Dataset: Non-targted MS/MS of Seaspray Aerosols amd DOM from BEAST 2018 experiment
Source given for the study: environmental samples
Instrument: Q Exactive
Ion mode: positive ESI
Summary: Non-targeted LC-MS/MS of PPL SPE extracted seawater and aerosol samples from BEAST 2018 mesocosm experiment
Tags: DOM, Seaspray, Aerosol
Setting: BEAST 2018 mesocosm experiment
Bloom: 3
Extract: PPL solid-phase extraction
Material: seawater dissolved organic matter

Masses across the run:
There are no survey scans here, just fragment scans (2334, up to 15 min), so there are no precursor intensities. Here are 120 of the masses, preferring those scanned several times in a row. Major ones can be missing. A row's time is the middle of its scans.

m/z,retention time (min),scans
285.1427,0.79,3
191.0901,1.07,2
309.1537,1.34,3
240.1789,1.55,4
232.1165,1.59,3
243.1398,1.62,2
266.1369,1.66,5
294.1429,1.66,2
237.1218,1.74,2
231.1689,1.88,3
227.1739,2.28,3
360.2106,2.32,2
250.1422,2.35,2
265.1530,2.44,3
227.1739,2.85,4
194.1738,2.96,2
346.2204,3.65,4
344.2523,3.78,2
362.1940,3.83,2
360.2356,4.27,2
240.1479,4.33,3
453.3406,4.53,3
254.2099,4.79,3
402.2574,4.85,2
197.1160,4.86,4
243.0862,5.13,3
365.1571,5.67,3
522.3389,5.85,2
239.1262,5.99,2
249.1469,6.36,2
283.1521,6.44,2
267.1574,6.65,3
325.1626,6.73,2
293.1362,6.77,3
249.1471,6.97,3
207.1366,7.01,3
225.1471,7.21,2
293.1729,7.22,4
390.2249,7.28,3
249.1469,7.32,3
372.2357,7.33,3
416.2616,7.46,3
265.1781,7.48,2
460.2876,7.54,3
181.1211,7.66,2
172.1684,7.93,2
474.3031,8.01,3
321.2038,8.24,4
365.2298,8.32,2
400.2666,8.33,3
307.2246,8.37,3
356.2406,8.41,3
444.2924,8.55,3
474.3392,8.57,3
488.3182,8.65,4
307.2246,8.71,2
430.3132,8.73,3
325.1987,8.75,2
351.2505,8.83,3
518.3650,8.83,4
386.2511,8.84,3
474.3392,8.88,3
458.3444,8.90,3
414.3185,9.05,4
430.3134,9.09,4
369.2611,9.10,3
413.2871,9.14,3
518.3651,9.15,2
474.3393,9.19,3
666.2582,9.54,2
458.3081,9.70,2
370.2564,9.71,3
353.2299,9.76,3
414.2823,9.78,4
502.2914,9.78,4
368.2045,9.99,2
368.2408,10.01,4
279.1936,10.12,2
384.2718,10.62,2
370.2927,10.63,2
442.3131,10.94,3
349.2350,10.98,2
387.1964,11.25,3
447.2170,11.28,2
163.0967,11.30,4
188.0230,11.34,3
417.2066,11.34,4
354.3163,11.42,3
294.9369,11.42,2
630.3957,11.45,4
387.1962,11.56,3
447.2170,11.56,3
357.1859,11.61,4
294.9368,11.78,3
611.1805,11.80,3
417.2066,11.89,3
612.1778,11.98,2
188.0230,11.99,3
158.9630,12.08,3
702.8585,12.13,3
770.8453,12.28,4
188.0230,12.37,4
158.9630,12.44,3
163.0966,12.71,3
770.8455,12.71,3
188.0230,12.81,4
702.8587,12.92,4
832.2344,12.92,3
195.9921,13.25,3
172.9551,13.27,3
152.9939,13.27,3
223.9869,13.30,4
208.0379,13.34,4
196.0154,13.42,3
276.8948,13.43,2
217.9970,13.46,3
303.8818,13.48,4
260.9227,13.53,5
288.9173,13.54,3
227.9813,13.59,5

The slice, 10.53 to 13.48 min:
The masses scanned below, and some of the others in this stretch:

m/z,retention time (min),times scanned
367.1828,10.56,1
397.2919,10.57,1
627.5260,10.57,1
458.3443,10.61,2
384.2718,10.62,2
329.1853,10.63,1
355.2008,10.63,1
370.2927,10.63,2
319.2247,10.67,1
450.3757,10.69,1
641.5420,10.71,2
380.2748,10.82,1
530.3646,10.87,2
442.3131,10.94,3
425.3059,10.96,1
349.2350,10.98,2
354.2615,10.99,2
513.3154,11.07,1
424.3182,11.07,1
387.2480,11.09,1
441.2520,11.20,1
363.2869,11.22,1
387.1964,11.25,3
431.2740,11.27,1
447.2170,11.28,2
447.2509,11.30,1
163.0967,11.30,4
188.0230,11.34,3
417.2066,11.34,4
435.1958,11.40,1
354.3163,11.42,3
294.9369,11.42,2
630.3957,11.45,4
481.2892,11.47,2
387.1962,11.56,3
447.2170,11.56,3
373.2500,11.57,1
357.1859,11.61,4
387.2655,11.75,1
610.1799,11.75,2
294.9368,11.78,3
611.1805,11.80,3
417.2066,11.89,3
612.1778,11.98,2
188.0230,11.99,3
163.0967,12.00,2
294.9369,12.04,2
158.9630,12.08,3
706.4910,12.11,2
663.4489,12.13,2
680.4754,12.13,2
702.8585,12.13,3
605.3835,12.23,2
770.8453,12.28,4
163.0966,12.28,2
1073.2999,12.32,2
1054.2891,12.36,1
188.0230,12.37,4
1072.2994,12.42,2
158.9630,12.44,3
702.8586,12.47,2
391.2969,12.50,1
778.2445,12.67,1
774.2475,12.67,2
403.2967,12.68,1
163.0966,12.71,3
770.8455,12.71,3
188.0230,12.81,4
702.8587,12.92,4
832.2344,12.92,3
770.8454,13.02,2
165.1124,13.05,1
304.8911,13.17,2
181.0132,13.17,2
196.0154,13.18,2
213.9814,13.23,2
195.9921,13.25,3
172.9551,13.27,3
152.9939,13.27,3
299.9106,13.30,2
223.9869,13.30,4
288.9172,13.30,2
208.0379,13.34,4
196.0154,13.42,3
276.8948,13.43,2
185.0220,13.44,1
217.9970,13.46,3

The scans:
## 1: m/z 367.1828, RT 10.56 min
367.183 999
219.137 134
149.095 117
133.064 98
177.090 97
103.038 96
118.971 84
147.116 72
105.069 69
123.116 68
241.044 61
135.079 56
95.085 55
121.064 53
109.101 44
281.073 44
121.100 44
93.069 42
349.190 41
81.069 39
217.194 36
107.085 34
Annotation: By mass alone: 149.095 C10H13O+, 147.116 C11H15+, 135.079 C9H11O+, 123.116 C9H15+, 121.100 C9H13+, 121.064 C8H9O+, 109.101 C8H13+, 107.085 C8H11+, 105.069 C8H9+, 103.038 C4H7O3+, 95.085 C7H11+, 93.069 C7H9+, 81.069 C6H9+.

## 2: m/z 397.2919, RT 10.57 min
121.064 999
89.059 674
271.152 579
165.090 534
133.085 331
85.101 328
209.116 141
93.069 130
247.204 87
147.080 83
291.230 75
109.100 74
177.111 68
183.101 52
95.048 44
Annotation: The ion is C23H41O5+.
Assigned peaks:
  m/z 291.230 C19H31O2+
  m/z 271.152 C14H23O5+
  m/z 247.204 C17H27O+
  m/z 209.116 C12H17O3+
  m/z 183.101 C10H15O3+
  m/z 165.090 C10H13O2+
  m/z 147.080 C10H11O+
  m/z 121.064 C8H9O+
  m/z 109.100 C8H13+
  m/z 95.048 C6H7O+
  m/z 93.069 C7H9+
  m/z 85.101 C6H13+

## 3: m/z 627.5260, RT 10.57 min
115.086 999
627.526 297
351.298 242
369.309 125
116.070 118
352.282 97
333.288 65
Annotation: C36H71N2O6+; most likely C36H70N2O6 as [M+H]+. No structure assigned.
Assigned peaks:
  m/z 627.526 C36H71N2O6+ (precursor)
  m/z 369.309 C21H41N2O3+
  m/z 352.282 C21H38NO3+
  m/z 351.298 C21H39N2O2+
  m/z 333.288 C21H37N2O+
  m/z 116.070 C5H10NO2+
  m/z 115.086 C5H11N2O+

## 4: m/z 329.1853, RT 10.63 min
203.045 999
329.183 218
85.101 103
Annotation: C17H30O4P+; most likely C17H29O4P as [M+H]+. No structure assigned. Likely class: Organic phosphoric acids and derivatives.
Assigned peaks:
  m/z 329.183 C17H30O4P+ (precursor)
  m/z 203.045 C8H12O4P+
  m/z 85.101 C6H13+
Ranked candidates for C17H29O4P [M+H]+:
  0.10 CCCCCCCCCc1ccc(OP(=O)(OC)OC)cc1 (in silico)
  0.90 not listed

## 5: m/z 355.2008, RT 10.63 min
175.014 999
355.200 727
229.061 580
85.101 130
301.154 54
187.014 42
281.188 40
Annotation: C19H32O4P+; most likely C19H31O4P as [M+H]+. No structure assigned.
Assigned peaks:
  m/z 355.200 C19H32O4P+ (precursor)
  m/z 301.154 C15H26O4P+ (C4H6 lost)
  m/z 229.061 C10H14O4P+
  m/z 187.014 C7H8O4P+
  m/z 175.014 C6H8O4P+
  m/z 85.101 C6H13+

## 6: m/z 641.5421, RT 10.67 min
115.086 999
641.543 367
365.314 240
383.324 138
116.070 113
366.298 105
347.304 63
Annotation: C37H73N2O6+; most likely C37H72N2O6 as [M+H]+. No structure assigned. Likely class: Carboxylic acids and derivatives.
Assigned peaks:
  m/z 641.543 C37H73N2O6+ (precursor)
  m/z 383.324 C22H43N2O3+
  m/z 366.298 C22H40NO3+
  m/z 365.314 C22H41N2O2+
  m/z 347.304 C22H39N2O+
  m/z 116.070 C5H10NO2+
  m/z 115.086 C5H11N2O+
Ranked candidates for C37H72N2O6 [M+H]+:
  0.12 CC(C)CCCCCCCCCCCC(CC(=O)NC(CCCN)C(=O)O)OC(=O)CC(O)CCCCCCCCCC(C)C (in silico)
  0.04 CC(C)CCCCCCCCCCCC(O)CC(=O)NC(CCCN)C(=O)OC(CCCCCCCCCC(C)C)CC(=O)O (in silico)
  0.84 not listed

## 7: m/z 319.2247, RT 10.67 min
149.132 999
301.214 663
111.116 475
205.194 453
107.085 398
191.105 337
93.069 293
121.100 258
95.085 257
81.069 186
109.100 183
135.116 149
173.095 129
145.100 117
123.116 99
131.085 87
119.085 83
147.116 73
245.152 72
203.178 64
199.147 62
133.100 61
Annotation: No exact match. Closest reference: FA 18:3;O ([M+H-H2O]+ 277.2162), shifted by +42.0106 (+C2H2O). That gives C20H31O3+. The scaffold is a hypothesis.
Assigned peaks:
  m/z 301.214 C20H29O2+ (H2O lost)
  m/z 245.152 C16H21O2+ (C4H10O lost)
  m/z 199.147 C15H19+
  m/z 191.105 C12H15O2+
  m/z 173.095 C12H13O+
  m/z 149.132 C11H17+
  m/z 147.116 C11H15+
  m/z 145.100 C11H13+
  m/z 135.116 C10H15+
  m/z 133.100 C10H13+
  m/z 131.085 C10H11+
  m/z 123.116 C9H15+
  m/z 121.100 C9H13+
  m/z 119.085 C9H11+
  m/z 109.100 C8H13+
  m/z 107.085 C8H11+
  m/z 95.085 C7H11+
  m/z 93.069 C7H9+
  m/z 81.069 C6H9+

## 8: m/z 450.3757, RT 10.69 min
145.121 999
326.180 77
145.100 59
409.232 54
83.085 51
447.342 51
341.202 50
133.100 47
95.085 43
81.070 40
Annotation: The ion is C24H52NO6+.
Assigned peaks:
  m/z 145.121 C8H17O2+
  m/z 145.100 C11H13+
  m/z 133.100 C10H13+
  m/z 95.085 C7H11+
  m/z 83.085 C6H11+
  m/z 81.070 C6H9+

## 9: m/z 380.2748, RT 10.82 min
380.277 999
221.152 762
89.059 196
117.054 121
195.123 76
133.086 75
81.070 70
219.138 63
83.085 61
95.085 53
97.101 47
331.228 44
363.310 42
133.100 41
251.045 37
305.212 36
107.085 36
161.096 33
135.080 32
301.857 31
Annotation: By mass alone: 133.100 C10H13+, 117.054 C5H9O3+, 95.085 C7H11+, 89.059 C4H9O2+, 83.085 C6H11+, 81.070 C6H9+. Commonly read as 89.059 (polyethylene glycol unit), though other structures fit.

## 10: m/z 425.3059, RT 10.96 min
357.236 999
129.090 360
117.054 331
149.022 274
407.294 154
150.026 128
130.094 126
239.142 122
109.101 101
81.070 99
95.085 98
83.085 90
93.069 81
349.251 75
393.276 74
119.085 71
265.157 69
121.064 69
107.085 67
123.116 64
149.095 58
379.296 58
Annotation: By mass alone: 149.095 C10H13O+, 129.090 C7H13O2+, 123.116 C9H15+, 121.064 C8H9O+, 119.085 C9H11+, 117.054 C5H9O3+, 109.101 C8H13+, 107.085 C8H11+, 95.085 C7H11+, 93.069 C7H9+, 83.085 C6H11+, 81.070 C6H9+.

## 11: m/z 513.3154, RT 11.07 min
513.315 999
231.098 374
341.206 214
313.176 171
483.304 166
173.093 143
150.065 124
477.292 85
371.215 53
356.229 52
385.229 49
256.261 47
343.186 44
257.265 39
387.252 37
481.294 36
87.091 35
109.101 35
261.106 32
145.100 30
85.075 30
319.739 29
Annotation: Mass differences fit CH2O to 483.304. By mass alone: 150.065 C7H8N3O+, 145.100 C11H13+, 109.101 C8H13+, 85.075 C4H9N2+.

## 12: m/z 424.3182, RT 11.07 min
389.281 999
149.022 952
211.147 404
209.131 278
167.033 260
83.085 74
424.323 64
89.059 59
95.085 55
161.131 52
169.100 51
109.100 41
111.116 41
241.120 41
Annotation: Best ion formula, uncertain: C28H42NO2+.
Assigned peaks:
  m/z 424.323 C28H42NO2+ (precursor)
  m/z 389.281 C28H37O+ (H2O + NH3 lost)
  m/z 241.120 C16H17O2+
  m/z 211.147 C16H19+
  m/z 209.131 C16H17+
  m/z 169.100 C13H13+
  m/z 161.131 C12H17+
  m/z 111.116 C8H15+
  m/z 109.100 C8H13+
  m/z 95.085 C7H11+
  m/z 83.085 C6H11+

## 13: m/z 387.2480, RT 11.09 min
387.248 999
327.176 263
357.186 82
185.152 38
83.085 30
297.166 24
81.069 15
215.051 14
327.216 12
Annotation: By mass alone: 83.085 C6H11+, 81.069 C6H9+.

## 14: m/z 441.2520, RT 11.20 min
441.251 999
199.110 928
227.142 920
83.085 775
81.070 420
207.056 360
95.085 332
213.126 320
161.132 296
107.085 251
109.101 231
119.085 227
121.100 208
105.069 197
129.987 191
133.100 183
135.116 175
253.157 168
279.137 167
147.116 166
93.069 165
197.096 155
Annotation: By mass alone: 161.132 C12H17+, 147.116 C11H15+, 135.116 C10H15+, 133.100 C10H13+, 121.100 C9H13+, 119.085 C9H11+, 109.101 C8H13+, 107.085 C8H11+, 105.069 C8H9+, 95.085 C7H11+, 93.069 C7H9+, 83.085 C6H11+, 81.070 C6H9+. Formula candidates: C28H38ClO2+, score 0.24.

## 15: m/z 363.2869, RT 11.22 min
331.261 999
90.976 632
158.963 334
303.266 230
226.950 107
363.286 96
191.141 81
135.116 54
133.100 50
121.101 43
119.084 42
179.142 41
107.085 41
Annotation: C23H39O3+; most likely C23H38O3 as [M+H]+. No structure assigned.
Assigned peaks:
  m/z 363.286 C23H39O3+ (precursor)
  m/z 331.261 C22H35O2+ (CH4O lost)
  m/z 303.266 C21H35O+ (C2H4O2 lost)
  m/z 191.141 C13H19O+
  m/z 179.142 C12H19O+
  m/z 135.116 C10H15+
  m/z 133.100 C10H13+
  m/z 121.101 C9H13+
  m/z 119.084 C9H11+
  m/z 107.085 C8H11+

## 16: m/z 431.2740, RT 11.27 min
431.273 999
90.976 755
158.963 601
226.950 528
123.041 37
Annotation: The ion is C24H40NaO5+. Another ion of the same compound would help confirm this. Much of the strong signal is not assigned to this ion.

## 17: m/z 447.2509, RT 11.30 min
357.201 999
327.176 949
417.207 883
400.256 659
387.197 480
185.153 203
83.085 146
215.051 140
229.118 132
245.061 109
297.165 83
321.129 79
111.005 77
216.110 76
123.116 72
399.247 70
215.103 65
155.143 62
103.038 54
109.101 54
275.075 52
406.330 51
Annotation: By mass alone: 123.116 C9H15+, 109.101 C8H13+, 103.038 C4H7O3+, 83.085 C6H11+.

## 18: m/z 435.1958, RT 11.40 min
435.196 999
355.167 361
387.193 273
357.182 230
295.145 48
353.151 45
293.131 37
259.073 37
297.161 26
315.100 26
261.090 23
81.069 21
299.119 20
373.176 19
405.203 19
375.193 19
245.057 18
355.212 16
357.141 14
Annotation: Mass differences fit CH4S to 387.193. By mass alone: 81.069 C6H9+. Formula candidates: C27H31O3S+, score 0.30.

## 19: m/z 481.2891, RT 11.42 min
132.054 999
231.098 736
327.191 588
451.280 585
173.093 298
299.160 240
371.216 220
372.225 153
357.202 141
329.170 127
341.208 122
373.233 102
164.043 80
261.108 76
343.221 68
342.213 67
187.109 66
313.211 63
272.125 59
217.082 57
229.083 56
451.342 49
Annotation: Mass differences fit CH2O to 451.280. Formula candidates: C28H42NaO5+, score 0.12.

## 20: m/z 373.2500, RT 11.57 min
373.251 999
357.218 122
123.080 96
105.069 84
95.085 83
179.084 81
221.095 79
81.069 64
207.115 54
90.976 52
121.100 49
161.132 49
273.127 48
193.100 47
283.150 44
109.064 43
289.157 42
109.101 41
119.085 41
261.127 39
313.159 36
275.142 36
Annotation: Formula candidates: C27H33O+, score 0.73. If C27H33O+: peaks explained: 357.218 C26H29O+, 289.157 C21H21O+, 275.142 C20H19O+, 261.127 C19H17O+, 221.095 C16H13O+, 207.115 C16H15+, 193.100 C15H13+, 179.084 C14H11+, 161.132 C12H17+, 123.080 C8H11O+, 121.100 C9H13+, 119.085 C9H11+, 109.101 C8H13+, 109.064 C7H9O+, 105.069 C8H9+, 95.085 C7H11+, 81.069 C6H9+.

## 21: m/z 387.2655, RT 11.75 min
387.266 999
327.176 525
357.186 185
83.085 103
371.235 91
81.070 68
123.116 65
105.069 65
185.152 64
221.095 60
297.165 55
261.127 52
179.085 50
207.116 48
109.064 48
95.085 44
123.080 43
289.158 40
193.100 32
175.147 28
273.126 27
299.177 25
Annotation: By mass alone: 123.116 C9H15+, 123.080 C8H11O+, 109.064 C7H9O+, 105.069 C8H9+, 95.085 C7H11+, 83.085 C6H11+, 81.070 C6H9+.

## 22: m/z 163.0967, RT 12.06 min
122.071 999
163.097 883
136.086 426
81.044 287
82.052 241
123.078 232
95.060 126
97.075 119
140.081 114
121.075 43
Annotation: The ion is C8H11N4+.
Assigned peaks:
  m/z 163.097 C8H11N4+ (precursor)
  m/z 136.086 C7H10N3+ (HCN lost)
  m/z 123.078 C6H9N3+•
  m/z 122.071 C6H8N3+ (C2H3N lost)
  m/z 121.075 C7H9N2+ (CH2N2 lost)
  m/z 97.075 C5H9N2+ (C3H2N2 lost)
  m/z 95.060 C5H7N2+ (C3H4N2 lost)
  m/z 81.044 C4H5N2+ (C4H6N2 lost)

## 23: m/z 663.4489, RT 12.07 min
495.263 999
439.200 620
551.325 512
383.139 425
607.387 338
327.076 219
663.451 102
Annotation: C42H63O4P, seen as [M+H]+. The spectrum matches Tris(2,4-di-tert-butylphenyl)phosphate, CC(C)(C)c1ccc(OP(=O)(Oc2ccc(C(C)(C)C)cc2C(C)(C)C)Oc2ccc(C(C)(C)C)cc2C(C)(C)C)c(C(C)(C)C)c1 (MSI level 2).
Assigned peaks:
  m/z 663.451 C42H64O4P+ (precursor)
  m/z 607.387 C38H56O4P+ (C4H8 lost)
  m/z 551.325 C34H48O4P+
  m/z 495.263 C30H40O4P+
  m/z 439.200 C26H32O4P+
  m/z 383.139 C22H24O4P+

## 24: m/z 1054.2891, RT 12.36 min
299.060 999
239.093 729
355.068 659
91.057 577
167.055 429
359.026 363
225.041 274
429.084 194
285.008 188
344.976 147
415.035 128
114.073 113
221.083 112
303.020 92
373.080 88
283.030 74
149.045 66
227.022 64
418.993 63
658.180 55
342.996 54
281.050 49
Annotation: Likely siloxane background ion.

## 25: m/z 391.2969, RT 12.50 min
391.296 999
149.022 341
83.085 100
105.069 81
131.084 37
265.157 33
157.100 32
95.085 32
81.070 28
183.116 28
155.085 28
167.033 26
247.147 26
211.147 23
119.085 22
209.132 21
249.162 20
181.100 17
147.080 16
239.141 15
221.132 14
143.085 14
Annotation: By mass alone: 157.100 C12H13+, 155.085 C12H11+, 131.084 C10H11+, 119.085 C9H11+, 105.069 C8H9+, 95.085 C7H11+, 83.085 C6H11+, 81.070 C6H9+.

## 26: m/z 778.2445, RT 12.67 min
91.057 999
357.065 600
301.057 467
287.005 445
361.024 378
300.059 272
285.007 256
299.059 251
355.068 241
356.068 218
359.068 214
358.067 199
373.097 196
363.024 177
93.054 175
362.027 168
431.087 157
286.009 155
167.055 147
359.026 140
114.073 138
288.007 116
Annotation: By mass alone: 167.055 C6H7N4O2+, 93.054 C3H9O3+.

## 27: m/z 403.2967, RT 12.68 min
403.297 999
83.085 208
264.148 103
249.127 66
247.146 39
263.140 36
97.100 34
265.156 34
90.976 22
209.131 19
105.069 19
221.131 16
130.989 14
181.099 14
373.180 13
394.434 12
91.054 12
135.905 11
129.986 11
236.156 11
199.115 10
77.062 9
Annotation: By mass alone: 105.069 C8H9+, 97.100 C7H13+, 91.054 C7H7+, 83.085 C6H11+.

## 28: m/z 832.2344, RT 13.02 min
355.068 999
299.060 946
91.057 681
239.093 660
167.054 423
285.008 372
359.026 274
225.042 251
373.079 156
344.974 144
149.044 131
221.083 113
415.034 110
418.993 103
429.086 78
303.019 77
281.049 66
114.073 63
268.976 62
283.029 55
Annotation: Likely siloxane background ion.

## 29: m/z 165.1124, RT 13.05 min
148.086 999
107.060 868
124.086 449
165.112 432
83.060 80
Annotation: The ion is C8H13N4+.
Assigned peaks:
  m/z 165.112 C8H13N4+ (precursor)
  m/z 148.086 C8H10N3+ (NH3 lost)
  m/z 124.086 C6H10N3+ (C2H3N lost)
  m/z 107.060 C6H7N2+ (C2H6N2 lost)
  m/z 83.060 C4H7N2+ (C4H6N2 lost)

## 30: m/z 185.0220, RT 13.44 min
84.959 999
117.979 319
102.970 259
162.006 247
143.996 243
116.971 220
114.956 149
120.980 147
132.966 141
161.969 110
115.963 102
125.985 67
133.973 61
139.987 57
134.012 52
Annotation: Likely inorganic or metal-containing ion.

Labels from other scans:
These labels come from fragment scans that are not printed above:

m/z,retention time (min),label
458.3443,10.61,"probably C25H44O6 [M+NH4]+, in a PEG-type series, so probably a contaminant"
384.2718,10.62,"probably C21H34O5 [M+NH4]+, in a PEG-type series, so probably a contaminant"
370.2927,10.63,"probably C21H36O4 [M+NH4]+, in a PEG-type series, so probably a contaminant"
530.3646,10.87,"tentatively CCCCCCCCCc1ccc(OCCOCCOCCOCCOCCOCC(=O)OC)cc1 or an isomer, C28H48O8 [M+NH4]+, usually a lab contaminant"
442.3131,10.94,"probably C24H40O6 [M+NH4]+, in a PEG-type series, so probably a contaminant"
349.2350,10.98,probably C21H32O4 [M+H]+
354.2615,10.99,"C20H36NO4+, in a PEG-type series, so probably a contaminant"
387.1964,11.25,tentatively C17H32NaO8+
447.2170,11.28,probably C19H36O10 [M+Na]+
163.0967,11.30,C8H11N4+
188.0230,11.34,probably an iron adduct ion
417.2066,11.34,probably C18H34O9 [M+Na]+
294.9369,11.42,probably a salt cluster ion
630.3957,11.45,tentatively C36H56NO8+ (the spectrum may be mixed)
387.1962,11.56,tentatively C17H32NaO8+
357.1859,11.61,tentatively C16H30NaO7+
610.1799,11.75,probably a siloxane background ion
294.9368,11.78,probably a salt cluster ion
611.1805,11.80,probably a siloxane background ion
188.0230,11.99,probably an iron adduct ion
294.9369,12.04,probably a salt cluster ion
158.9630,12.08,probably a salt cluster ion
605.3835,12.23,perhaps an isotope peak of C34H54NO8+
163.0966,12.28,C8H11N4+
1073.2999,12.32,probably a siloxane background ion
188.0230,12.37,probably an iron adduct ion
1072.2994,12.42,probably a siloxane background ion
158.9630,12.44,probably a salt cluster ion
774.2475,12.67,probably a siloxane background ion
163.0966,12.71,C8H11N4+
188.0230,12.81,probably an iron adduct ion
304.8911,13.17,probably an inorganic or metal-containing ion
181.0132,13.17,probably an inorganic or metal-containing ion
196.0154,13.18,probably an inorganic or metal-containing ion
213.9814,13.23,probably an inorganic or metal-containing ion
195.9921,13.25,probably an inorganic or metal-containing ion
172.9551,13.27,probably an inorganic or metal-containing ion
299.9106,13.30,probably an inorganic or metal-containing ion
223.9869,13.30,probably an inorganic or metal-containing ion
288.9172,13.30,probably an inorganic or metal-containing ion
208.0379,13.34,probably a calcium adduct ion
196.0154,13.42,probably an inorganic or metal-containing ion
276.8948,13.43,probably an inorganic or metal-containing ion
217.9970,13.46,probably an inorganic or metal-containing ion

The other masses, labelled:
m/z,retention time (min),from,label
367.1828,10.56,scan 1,not assigned
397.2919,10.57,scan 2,C23H41O5+
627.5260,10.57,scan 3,probably C36H70N2O6 [M+H]+
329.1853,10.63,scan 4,probably C17H29O4P [M+H]+
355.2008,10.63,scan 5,probably C19H31O4P [M+H]+
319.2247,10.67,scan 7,C20H31O3+
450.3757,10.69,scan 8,C24H52NO6+
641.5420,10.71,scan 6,probably C37H72N2O6 [M+H]+
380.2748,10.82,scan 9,not assigned
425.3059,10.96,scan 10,not assigned
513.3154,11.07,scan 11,not assigned
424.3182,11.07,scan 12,tentatively C28H42NO2+
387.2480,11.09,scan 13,not assigned
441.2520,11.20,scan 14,not assigned
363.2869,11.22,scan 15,probably C23H38O3 [M+H]+
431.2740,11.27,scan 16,probably C24H40NaO5+ (the spectrum may be mixed)
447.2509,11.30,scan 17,not assigned
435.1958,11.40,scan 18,not assigned
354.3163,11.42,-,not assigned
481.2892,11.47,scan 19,not assigned
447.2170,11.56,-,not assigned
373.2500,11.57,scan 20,not assigned
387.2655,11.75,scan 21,not assigned
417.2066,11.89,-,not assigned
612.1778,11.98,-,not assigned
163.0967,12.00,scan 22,C8H11N4+
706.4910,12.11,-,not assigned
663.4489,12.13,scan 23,"putatively Tris(2,4-di-tert-butylphenyl)phosphate, C42H63O4P [M+H]+, usually a lab contaminant"
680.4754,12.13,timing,"probably [M+NH4]+ of the molecule that gives 663.4489 (putatively Tris(2,4-di-tert-butylphenyl)phosphate), usually a lab contaminant"
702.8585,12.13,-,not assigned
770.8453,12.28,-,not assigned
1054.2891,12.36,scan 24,probably a siloxane background ion
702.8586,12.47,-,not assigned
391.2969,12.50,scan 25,not assigned
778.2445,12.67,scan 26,not assigned
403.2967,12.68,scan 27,not assigned
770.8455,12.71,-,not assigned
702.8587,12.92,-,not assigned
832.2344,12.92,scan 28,probably a siloxane background ion
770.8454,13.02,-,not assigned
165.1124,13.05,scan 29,C8H13N4+
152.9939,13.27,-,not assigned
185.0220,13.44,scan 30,probably an inorganic or metal-containing ion

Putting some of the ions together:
- At 12.13 min, 2 masses probably come from one molecule, putatively Tris(2,4-di-tert-butylphenyl)phosphate (C42H63O4P), usually a lab contaminant: 663.4489 [M+H]+ and 680.4754 [M+NH4]+.